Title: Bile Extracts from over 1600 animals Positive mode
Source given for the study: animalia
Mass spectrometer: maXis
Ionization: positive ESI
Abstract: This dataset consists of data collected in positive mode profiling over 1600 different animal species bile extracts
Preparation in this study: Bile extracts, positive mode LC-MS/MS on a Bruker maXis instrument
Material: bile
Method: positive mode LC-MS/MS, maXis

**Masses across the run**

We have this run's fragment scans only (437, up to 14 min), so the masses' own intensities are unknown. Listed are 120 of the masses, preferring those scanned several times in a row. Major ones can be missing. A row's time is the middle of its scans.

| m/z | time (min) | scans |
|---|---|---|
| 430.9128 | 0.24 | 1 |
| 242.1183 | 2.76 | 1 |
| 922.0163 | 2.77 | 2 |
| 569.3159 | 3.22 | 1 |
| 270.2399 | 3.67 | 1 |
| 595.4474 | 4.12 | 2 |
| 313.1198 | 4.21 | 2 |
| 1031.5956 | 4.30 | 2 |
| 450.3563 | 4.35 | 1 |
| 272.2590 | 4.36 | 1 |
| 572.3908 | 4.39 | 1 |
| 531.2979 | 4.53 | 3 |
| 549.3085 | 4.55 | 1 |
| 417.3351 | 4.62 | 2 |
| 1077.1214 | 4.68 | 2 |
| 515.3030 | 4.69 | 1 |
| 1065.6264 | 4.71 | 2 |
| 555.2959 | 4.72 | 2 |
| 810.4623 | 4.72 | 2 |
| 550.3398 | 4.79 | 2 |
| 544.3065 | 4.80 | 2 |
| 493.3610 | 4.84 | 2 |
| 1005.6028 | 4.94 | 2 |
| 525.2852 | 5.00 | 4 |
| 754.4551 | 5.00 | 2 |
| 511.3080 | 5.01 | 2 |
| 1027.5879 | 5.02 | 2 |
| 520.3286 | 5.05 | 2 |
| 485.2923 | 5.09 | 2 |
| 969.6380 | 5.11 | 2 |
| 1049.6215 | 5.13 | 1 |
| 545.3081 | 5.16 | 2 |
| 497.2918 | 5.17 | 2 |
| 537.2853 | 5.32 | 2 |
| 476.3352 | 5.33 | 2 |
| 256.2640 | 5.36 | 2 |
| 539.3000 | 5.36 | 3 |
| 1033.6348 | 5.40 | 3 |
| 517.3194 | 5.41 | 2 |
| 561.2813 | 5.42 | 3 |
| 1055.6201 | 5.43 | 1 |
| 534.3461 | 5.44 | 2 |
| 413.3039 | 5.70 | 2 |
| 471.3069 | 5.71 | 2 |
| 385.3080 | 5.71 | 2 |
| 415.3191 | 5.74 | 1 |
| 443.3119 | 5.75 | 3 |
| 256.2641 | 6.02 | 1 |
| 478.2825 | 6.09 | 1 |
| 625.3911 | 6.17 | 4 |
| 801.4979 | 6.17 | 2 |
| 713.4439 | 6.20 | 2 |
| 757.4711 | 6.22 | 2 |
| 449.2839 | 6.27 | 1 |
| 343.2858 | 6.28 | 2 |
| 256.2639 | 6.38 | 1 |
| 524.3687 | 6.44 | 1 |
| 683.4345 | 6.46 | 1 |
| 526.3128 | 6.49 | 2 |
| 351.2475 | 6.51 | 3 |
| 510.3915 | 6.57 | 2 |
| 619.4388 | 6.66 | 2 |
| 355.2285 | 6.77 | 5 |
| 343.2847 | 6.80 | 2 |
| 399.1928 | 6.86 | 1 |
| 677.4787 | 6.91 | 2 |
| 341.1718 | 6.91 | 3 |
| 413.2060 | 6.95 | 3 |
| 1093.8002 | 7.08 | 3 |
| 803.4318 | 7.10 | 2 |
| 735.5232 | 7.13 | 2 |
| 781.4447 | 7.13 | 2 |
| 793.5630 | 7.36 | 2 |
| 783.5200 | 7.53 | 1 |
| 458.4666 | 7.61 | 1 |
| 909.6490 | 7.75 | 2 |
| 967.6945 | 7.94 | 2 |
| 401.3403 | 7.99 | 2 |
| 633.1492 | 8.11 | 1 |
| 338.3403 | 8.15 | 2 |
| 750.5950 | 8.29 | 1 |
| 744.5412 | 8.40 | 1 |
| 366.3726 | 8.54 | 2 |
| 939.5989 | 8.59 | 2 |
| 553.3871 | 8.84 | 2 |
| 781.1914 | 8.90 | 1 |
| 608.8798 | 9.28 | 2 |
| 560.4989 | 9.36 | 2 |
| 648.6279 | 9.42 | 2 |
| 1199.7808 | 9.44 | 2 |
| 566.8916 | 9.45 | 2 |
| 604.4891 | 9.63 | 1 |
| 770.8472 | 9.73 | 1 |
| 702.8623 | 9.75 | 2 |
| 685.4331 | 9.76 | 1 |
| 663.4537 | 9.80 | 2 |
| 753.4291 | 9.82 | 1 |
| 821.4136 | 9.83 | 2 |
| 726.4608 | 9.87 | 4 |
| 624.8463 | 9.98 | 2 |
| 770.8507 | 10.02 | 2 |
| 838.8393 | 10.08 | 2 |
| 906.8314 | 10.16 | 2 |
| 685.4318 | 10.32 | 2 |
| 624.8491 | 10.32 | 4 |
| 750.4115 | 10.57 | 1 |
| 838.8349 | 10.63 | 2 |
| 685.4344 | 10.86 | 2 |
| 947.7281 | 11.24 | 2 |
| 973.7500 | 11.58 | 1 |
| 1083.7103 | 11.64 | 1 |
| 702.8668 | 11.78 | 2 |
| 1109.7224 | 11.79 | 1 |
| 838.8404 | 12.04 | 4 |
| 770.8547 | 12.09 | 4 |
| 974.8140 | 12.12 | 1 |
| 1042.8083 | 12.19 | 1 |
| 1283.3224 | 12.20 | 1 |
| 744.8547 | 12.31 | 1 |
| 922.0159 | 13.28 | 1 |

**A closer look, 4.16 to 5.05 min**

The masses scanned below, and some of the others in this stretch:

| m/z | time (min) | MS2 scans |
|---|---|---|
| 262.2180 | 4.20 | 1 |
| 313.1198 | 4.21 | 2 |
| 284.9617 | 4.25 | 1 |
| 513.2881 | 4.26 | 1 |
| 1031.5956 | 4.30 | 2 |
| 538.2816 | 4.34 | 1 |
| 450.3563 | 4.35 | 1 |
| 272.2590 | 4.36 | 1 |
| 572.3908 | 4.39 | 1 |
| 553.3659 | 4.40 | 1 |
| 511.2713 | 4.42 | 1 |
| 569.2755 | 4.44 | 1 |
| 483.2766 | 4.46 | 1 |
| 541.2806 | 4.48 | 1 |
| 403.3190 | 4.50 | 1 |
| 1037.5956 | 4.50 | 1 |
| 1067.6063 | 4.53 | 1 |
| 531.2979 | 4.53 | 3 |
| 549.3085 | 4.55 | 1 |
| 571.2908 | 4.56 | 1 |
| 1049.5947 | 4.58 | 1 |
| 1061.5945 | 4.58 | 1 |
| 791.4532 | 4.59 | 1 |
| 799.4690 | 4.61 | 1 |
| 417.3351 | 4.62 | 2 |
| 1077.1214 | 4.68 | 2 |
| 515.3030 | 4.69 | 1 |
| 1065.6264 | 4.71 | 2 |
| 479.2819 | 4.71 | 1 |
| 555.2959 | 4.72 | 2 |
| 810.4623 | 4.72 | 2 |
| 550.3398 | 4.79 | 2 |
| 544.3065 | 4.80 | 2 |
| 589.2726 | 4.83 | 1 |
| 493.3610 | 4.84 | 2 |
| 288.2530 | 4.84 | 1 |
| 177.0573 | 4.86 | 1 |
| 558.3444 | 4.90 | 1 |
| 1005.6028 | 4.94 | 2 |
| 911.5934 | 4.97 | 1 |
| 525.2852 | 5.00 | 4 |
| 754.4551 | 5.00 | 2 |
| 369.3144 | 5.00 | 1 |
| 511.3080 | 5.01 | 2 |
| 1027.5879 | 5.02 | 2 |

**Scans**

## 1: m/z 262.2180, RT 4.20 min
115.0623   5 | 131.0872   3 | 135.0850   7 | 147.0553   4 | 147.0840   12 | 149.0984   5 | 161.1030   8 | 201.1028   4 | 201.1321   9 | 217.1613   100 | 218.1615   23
Tentative composition C17H28NO+. May be an in-source fragment. Some main peaks are unassigned, so the spectrum may be mixed.

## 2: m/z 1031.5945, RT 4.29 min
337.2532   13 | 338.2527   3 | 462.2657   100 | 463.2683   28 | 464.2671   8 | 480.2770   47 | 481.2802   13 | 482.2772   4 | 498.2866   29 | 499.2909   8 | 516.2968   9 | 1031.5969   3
Ion formula C52H91N2O14S2+; adduct and structure open. (p = 1.00) Class: Steroids and steroid derivatives.

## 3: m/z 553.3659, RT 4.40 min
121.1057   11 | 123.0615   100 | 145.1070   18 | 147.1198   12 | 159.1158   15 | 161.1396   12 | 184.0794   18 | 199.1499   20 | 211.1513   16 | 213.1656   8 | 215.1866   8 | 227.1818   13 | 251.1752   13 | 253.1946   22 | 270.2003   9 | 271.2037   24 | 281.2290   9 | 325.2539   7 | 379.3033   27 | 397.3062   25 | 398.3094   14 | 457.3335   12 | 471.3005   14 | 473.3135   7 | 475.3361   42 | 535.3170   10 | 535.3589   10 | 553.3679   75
Neutral losses: H2O to 535.3589. By mass alone: 161.1396 C6H17N4O+, 145.1070 C5H13N4O+. No formula scored well. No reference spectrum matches.

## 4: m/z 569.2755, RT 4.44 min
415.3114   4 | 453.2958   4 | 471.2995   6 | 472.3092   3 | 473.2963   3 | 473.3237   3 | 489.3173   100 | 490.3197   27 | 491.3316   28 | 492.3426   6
Ion C27H46NaO9S+, likely [M+Na]+ of C27H46O9S; structure open. (p = 0.96). Class: Steroids and steroid derivatives.
Assigned peaks:
- 489.3173 C27H46NaO6+ loss of SO3

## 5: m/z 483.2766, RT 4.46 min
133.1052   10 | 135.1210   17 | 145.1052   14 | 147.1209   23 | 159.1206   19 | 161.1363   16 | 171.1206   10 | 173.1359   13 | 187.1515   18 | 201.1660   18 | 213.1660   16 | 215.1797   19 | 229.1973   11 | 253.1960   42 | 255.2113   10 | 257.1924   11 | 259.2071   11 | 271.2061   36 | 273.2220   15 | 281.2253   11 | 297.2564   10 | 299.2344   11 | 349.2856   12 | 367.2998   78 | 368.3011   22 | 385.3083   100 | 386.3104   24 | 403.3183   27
Ion formula C26H43O6S+; adduct and structure open. (p = 1.00). Class: Steroids and steroid derivatives.
Assigned peaks:
- 133.1052 C7H17S+
- 145.1052 C8H17S+
- 147.1209 C8H19S+
- 159.1206 C9H19S+
- 161.1363 C9H21S+
- 171.1206 C10H19S+
- 173.1359 C10H21S+
- 187.1515 C11H23S+
- 201.1660 C12H25S+
- 213.1660 C13H25S+
- 215.1797 C16H23+
- 229.1973 C14H29S+
- 257.1924 C15H29OS+
- 281.2253 C21H29+
- 297.2564 C22H33+
- 299.2344 C21H31O+
- 367.2998 C23H43OS+
- 385.3083 C26H41O2+ loss of H2O4S
- 403.3183 C26H43O3+ loss of SO3

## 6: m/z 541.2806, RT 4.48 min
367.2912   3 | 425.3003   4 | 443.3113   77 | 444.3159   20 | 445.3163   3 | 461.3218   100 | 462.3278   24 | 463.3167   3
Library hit: CC(CCC(CCO)OS(=O)(=O)O)C1CCC2C3C(O)CC4CC(O)CCC4(C)C3CC(O)C12C; C26H46O8S; [M+Na]+. No standard was run, so an isomer is possible. (Lipids and lipid-like molecules > Steroids and steroid derivatives).
Assigned peaks:
- 443.3113 C26H44NaO4+ loss of H2O4S
- 461.3218 C26H46NaO5+ loss of SO3

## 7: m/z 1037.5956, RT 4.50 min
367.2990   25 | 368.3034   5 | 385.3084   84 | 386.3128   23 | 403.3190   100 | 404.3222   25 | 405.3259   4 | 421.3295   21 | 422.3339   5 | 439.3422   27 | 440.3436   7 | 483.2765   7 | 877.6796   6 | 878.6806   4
Ion formula C52H93O16S2+; adduct and structure open. (p = 0.99). Class: Steroids and steroid derivatives.
Assigned peaks:
- 385.3084 C26H41O2+
- 403.3190 C26H43O3+
- 421.3295 C26H45O4+

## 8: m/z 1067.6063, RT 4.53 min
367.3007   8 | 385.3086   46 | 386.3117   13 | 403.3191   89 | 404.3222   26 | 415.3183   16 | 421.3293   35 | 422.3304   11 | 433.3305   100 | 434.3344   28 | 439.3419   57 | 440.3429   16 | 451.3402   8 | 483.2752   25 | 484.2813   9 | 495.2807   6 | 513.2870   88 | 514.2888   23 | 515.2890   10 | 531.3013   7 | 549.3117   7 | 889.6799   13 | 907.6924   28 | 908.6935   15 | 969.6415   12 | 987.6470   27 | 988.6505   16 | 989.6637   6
Tentative composition C54H97O16S2+. What was isolated is the M+2 isotope of that ion. (p = 0.68)

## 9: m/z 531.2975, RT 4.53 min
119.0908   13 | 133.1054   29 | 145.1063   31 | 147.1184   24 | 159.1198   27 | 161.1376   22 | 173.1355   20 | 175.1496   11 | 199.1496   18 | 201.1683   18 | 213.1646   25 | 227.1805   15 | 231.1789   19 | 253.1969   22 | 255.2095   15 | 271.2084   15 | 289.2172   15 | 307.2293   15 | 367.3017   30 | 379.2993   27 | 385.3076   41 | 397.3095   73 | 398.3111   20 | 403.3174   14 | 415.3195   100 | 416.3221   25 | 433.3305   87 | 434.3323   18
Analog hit: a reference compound | CC(CCC(CCO)OS(=O)(=O)O)C1CCC2C3C(O)CC4CC(O)CCC4(C)C3CC(O)C12C | [M+H-H2O]+ | delta +30.0106 | +CH2O. Ion formula C27H47O8S+. The formula is firmer than the structure.
Assigned peaks:
- 133.1054 C7H17S+
- 147.1184 C8H19S+
- 159.1198 C9H19S+
- 173.1355 C10H21S+
- 175.1496 C10H23S+
- 201.1683 C12H25S+
- 213.1646 C16H21+
- 231.1789 C13H27OS+
- 255.2095 C19H27+
- 271.2084 C16H31OS+
- 379.2993 C24H43OS+
- 385.3076 C26H41O2+
- 397.3095 C24H45O2S+
- 403.3174 C26H43O3+
- 415.3195 C24H47O3S+
- 433.3305 C27H45O4+ loss of H2O4S

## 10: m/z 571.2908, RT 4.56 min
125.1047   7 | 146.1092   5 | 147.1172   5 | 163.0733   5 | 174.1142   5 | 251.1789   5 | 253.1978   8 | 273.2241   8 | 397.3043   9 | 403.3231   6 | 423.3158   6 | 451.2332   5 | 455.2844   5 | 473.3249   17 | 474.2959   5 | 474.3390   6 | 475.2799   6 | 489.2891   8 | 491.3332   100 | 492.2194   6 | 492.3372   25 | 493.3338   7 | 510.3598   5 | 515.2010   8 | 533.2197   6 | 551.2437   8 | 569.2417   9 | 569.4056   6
Ion formula C27H48NaO9S+; adduct and structure open. (p = 0.94). Class: Steroids and steroid derivatives.
Assigned peaks:
- 147.1172 C11H15+
- 163.0733 C8H12NaO2+
- 273.2241 C16H33OS+
- 397.3043 C25H42NaO2+
- 455.2844 C25H43O5S+
- 473.3249 C27H46NaO5+ loss of H2O4S
- 475.2799 C26H44NaO4S+ loss of CH4O5
- 491.3332 C27H48NaO6+ loss of SO3
Candidates for C27H48O9S [M+Na]+, with the chance of each:
- 5beta-scymnol sulfate, CC(CCC(O)C(CO)COS(=O)(=O)O)C1CCC2C3C(O)CC4CC(O)CCC4(C)C3CC(O)C12C (16%)
- something else (84%)

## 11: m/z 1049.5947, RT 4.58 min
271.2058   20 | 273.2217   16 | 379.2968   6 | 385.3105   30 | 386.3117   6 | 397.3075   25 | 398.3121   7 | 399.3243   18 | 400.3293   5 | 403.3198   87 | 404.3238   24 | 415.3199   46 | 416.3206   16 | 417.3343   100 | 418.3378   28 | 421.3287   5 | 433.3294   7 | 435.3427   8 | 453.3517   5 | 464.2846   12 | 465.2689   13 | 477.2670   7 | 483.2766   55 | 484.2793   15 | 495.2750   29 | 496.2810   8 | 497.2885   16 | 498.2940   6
Ion formula C52H93N2O15S2+; adduct and structure open. Another ion of the same compound would help confirm this. (p = 0.91).
Assigned peaks:
- 271.2058 C19H27O+

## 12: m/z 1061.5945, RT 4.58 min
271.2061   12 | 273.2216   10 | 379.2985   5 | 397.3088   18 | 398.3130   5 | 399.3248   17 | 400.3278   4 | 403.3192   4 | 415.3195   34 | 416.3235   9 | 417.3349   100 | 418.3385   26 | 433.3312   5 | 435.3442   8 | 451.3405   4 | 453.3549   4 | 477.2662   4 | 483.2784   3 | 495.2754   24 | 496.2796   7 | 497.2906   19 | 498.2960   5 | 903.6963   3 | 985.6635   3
Tentative composition C54H93O16S2+. (p = 0.86). Class: Steroids and steroid derivatives. Another ion of the same compound would help confirm this.
Assigned peaks:
- 379.2985 C27H39O+
- 397.3088 C27H41O2+
- 403.3192 C26H43O3+
- 435.3442 C27H47O4+

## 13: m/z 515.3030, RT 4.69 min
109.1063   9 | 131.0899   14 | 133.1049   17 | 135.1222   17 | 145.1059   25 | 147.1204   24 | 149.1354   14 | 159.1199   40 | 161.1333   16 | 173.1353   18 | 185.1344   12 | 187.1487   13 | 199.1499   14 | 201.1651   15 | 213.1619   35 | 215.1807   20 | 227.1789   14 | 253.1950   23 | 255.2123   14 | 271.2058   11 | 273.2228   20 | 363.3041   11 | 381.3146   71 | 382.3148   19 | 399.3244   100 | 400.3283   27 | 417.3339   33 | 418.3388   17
Ion C27H47O7S+, likely [M+H]+ of C27H46O7S; structure open. (p = 0.78). Class: Steroids and steroid derivatives.
Assigned peaks:
- 131.0899 C7H15S+
- 133.1049 C7H17S+
- 147.1204 C8H19S+
- 159.1199 C9H19S+
- 161.1333 C12H17+
- 173.1353 C10H21S+
- 185.1344 C11H21S+
- 187.1487 C14H19+
- 199.1499 C12H23S+
- 213.1619 C16H21+
- 227.1789 C17H23+
- 253.1950 C19H25+
- 271.2058 C19H27O+
- 363.3041 C24H43S+
- 381.3146 C24H45OS+
- 417.3339 C27H45O3+ loss of H2O4S

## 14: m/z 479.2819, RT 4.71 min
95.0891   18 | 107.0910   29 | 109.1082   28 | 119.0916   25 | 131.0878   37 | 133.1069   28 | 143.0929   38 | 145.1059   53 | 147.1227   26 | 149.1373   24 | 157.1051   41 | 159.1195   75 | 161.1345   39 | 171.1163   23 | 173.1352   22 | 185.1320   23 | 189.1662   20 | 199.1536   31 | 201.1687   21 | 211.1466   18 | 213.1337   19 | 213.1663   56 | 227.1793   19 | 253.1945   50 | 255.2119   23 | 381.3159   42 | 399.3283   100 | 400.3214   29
Tentative composition C27H43O5S+. (p = 0.69). Class: Steroids and steroid derivatives.
Assigned peaks:
- 131.0878 C7H15S+
- 157.1051 C9H17S+
- 159.1195 C9H19S+
- 161.1345 C9H21S+
- 171.1163 C13H15+
- 173.1352 C10H21S+
- 185.1320 C14H17+
- 189.1662 C11H25S+
- 201.1687 C12H25S+
- 211.1466 C16H19+
- 213.1663 C13H25S+
- 227.1793 C17H23+
- 253.1945 C19H25+
- 381.3159 C27H41O+ loss of H2O4S
- 399.3283 C27H43O2+ loss of SO3

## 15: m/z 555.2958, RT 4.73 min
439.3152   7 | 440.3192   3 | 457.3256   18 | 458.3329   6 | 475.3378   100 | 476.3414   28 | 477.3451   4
Ion formula C27H48NaO8S+; adduct and structure open. (p = 1.00). Class: Steroids and steroid derivatives.
Assigned peaks:
- 457.3256 C27H46NaO4+ loss of H2O4S
- 475.3378 C27H48NaO5+ loss of SO3

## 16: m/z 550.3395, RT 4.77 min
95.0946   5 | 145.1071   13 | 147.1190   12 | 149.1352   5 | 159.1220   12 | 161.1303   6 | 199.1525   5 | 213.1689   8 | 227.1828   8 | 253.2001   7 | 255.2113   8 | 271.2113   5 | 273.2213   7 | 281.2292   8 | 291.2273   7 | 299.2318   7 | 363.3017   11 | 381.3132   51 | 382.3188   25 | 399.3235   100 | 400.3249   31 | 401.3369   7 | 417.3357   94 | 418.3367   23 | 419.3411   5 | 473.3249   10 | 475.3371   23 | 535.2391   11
Ion formula C27H52NO8S+; adduct and structure open.

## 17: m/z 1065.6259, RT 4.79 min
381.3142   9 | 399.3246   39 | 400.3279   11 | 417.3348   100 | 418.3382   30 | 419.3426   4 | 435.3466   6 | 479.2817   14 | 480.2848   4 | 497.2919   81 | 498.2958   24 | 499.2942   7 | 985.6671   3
Ion formula C54H97O16S2+; adduct and structure open. (p = 1.00). Class: Steroids and steroid derivatives.
Assigned peaks:
- 417.3348 C27H45O3+
Candidates for C27H48O8S [2M+H]+, with the chance of each:
- 5b-Cyprinol sulfate, CC(CCCC(CO)COS(=O)(=O)O)C1CCC2C3C(O)CC4CC(O)CCC4(C)C3CC(O)C12C (24%)
- CC(CCCC(CO)COS(=O)(=O)O)C1CCC2C3C(O)CC4CC(O)CCC4(C)C3C(O)CC12C (7%)
- CC(CCCC(C)(O)COS(=O)(=O)O)C1CCC2C3C(O)CC4CC(O)CCC4(C)C3CC(O)C12C (3%)
- something else (66%)

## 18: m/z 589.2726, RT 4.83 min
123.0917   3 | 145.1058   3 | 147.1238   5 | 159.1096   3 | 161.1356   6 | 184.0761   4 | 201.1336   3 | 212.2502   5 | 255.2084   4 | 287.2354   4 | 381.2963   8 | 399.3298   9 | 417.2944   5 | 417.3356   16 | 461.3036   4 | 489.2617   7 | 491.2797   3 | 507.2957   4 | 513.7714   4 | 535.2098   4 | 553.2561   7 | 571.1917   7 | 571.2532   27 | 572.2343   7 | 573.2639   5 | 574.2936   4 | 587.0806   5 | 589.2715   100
Tentative composition C30H46KO9+. Another ion of the same compound would help confirm this.

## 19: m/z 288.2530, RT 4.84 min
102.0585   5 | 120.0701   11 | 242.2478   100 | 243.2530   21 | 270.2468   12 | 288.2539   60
Ion C16H34NO3+, likely [M+H]+ of C16H33NO3; structure open. A better scan would help confirm this. (p = 0.89).
Assigned peaks:
- 242.2478 C15H32NO+ loss of CH2O2
- 288.2539 C16H34NO3+ precursor

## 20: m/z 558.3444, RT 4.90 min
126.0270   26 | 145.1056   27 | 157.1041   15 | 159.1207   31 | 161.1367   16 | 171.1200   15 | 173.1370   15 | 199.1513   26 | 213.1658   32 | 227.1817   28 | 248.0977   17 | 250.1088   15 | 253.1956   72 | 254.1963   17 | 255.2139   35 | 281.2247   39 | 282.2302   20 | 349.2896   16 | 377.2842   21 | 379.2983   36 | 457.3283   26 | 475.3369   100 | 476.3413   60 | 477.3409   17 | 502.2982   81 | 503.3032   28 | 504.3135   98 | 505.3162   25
Tentatively CC(CCCC(C)C1CCC2C3C(O)CC4CC(O)CCC4(C)C3CC(O)C12C)C(=O)NCCS(=O)(=O)O or a related isomer (C29H51NO7S, [M+H]+). (p = 0.50). Class: Steroids and steroid derivatives.
Assigned peaks:
- 145.1056 C8H17S+
- 157.1041 C9H17S+
- 159.1207 C9H19S+
- 161.1367 C9H21S+
- 171.1200 C10H19S+
- 173.1370 C10H21S+
- 199.1513 C12H23S+
- 213.1658 C13H25S+
- 227.1817 C14H27S+
- 255.2139 C16H31S+
- 281.2247 C21H29+
- 379.2983 C27H39O+
- 457.3283 C29H45O4+
- 475.3369 C29H47O5+
- 476.3413 C25H50NO5S+ loss of C4H2O2
- 504.3135 C29H46NO4S+ loss of 3 H2O
Candidates for C29H51NO7S [M+H]+, with the chance of each:
- CC(CCCC(C)C1CCC2C3C(O)CC4CC(O)CCC4(C)C3CC(O)C12C)C(=O)NCCS(=O)(=O)O (39%)
- something else (61%)

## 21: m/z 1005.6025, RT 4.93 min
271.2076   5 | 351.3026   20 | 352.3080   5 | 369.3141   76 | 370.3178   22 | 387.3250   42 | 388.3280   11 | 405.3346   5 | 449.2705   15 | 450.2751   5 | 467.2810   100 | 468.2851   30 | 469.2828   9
Ion C52H93O14S2+, likely [2M+H]+ of C26H46O7S; structure open. Another ion of the same compound would help confirm this. (p = 0.73).
Assigned peaks:
- 351.3026 C26H39+
- 369.3141 C26H41O+
- 405.3346 C26H45O3+

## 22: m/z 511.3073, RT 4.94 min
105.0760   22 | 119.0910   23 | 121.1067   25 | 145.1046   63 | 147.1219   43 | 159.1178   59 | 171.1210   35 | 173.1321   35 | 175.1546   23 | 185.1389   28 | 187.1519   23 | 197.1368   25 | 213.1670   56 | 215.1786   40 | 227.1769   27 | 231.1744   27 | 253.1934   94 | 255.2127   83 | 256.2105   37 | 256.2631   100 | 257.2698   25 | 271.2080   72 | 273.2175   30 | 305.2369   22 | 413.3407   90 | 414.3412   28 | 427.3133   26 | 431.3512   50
Ion C28H47O6S+, likely [M+H-2H2O]+ of C28H50O8S; structure open. (p = 0.75). Class: Steroids and steroid derivatives. A better scan would help confirm this.
Assigned peaks:
- 145.1046 C8H17S+
- 159.1178 C12H15+
- 171.1210 C10H19S+
- 173.1321 C13H17+
- 187.1519 C11H23S+
- 197.1368 C12H21S+
- 213.1670 C13H25S+
- 215.1786 C16H23+
- 227.1769 C17H23+
- 231.1744 C16H23O+
- 253.1934 C19H25+
- 271.2080 C16H31OS+
- 413.3407 C28H45O2+ loss of H2O4S
- 431.3512 C28H47O3+ loss of SO3

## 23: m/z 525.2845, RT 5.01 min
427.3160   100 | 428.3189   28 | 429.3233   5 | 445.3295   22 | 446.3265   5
Ion C26H46NaO7S+, likely [M+Na]+ of C26H46O7S; structure open. (p = 0.97). Class: Steroids and steroid derivatives.
Assigned peaks:
- 427.3160 C26H44NaO3+ loss of H2O4S
- 445.3295 C26H46NaO4+ loss of SO3

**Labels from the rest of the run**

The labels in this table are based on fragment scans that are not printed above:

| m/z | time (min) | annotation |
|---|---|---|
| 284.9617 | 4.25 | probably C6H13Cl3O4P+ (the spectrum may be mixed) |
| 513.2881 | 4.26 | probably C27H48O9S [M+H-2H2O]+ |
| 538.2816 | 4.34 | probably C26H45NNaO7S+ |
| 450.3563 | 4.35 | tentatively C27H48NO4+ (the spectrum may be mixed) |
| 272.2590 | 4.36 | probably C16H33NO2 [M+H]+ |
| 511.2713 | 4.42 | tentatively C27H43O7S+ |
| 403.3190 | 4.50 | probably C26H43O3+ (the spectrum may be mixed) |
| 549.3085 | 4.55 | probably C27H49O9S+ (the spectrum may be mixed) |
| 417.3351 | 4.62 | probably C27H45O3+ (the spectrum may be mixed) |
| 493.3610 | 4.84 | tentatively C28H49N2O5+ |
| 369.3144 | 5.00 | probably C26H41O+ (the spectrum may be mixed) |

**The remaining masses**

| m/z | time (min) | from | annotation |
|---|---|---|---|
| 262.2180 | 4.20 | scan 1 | tentatively C17H28NO+ (the spectrum may be mixed) |
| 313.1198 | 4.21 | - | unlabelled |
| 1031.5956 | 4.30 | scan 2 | C52H91N2O14S2+ |
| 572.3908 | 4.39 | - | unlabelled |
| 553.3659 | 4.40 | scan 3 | unlabelled |
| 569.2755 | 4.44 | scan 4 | probably C27H46O9S [M+Na]+ |
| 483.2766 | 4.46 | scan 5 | C26H43O6S+ |
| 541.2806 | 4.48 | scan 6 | putatively CC(CCC(CCO)OS(=O)(=O)O)C1CCC2C3C(O)CC4CC(O)CCC4(C)C3CC(O)C12C, C26H46O8S [M+Na]+ |
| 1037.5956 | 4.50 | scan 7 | C52H93O16S2+ |
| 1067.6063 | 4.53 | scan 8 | perhaps an isotope peak of C54H97O16S2+ |
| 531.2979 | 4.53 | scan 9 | C27H47O8S+ |
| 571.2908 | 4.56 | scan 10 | C27H48NaO9S+ |
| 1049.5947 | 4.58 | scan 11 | probably C52H93N2O15S2+ |
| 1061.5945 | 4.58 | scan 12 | tentatively C54H93O16S2+ |
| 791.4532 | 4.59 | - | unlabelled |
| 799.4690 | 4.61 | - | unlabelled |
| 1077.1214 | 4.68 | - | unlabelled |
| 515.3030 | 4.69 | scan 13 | probably C27H46O7S [M+H]+ |
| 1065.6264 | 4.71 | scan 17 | C54H97O16S2+ |
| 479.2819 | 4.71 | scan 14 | tentatively C27H43O5S+ |
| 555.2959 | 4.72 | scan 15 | C27H48NaO8S+ |
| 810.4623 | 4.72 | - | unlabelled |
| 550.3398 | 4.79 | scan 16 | probably C27H52NO8S+ |
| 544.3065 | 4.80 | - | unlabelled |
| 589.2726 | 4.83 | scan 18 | tentatively C30H46KO9+ |
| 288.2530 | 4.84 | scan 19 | probably C16H33NO3 [M+H]+ |
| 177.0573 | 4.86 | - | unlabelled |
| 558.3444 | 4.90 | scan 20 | tentatively CC(CCCC(C)C1CCC2C3C(O)CC4CC(O)CCC4(C)C3CC(O)C12C)C(=O)NCCS(=O)(=O)O or an isomer, C29H51NO7S [M+H]+ |
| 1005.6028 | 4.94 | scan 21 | probably C26H46O7S [2M+H]+ |
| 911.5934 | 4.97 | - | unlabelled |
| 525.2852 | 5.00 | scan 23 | probably C26H46O7S [M+Na]+ |
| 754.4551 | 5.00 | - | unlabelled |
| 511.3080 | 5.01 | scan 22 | probably C28H50O8S [M+H-2H2O]+ |
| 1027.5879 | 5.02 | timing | probably [2M+Na]+ of the molecule that gives 525.2852 (C26H46O7S) |

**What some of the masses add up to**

- At 5.00 min, 2 masses probably come from one molecule, C26H46O7S: 525.2852 [M+Na]+ and 1027.5879 [2M+Na]+.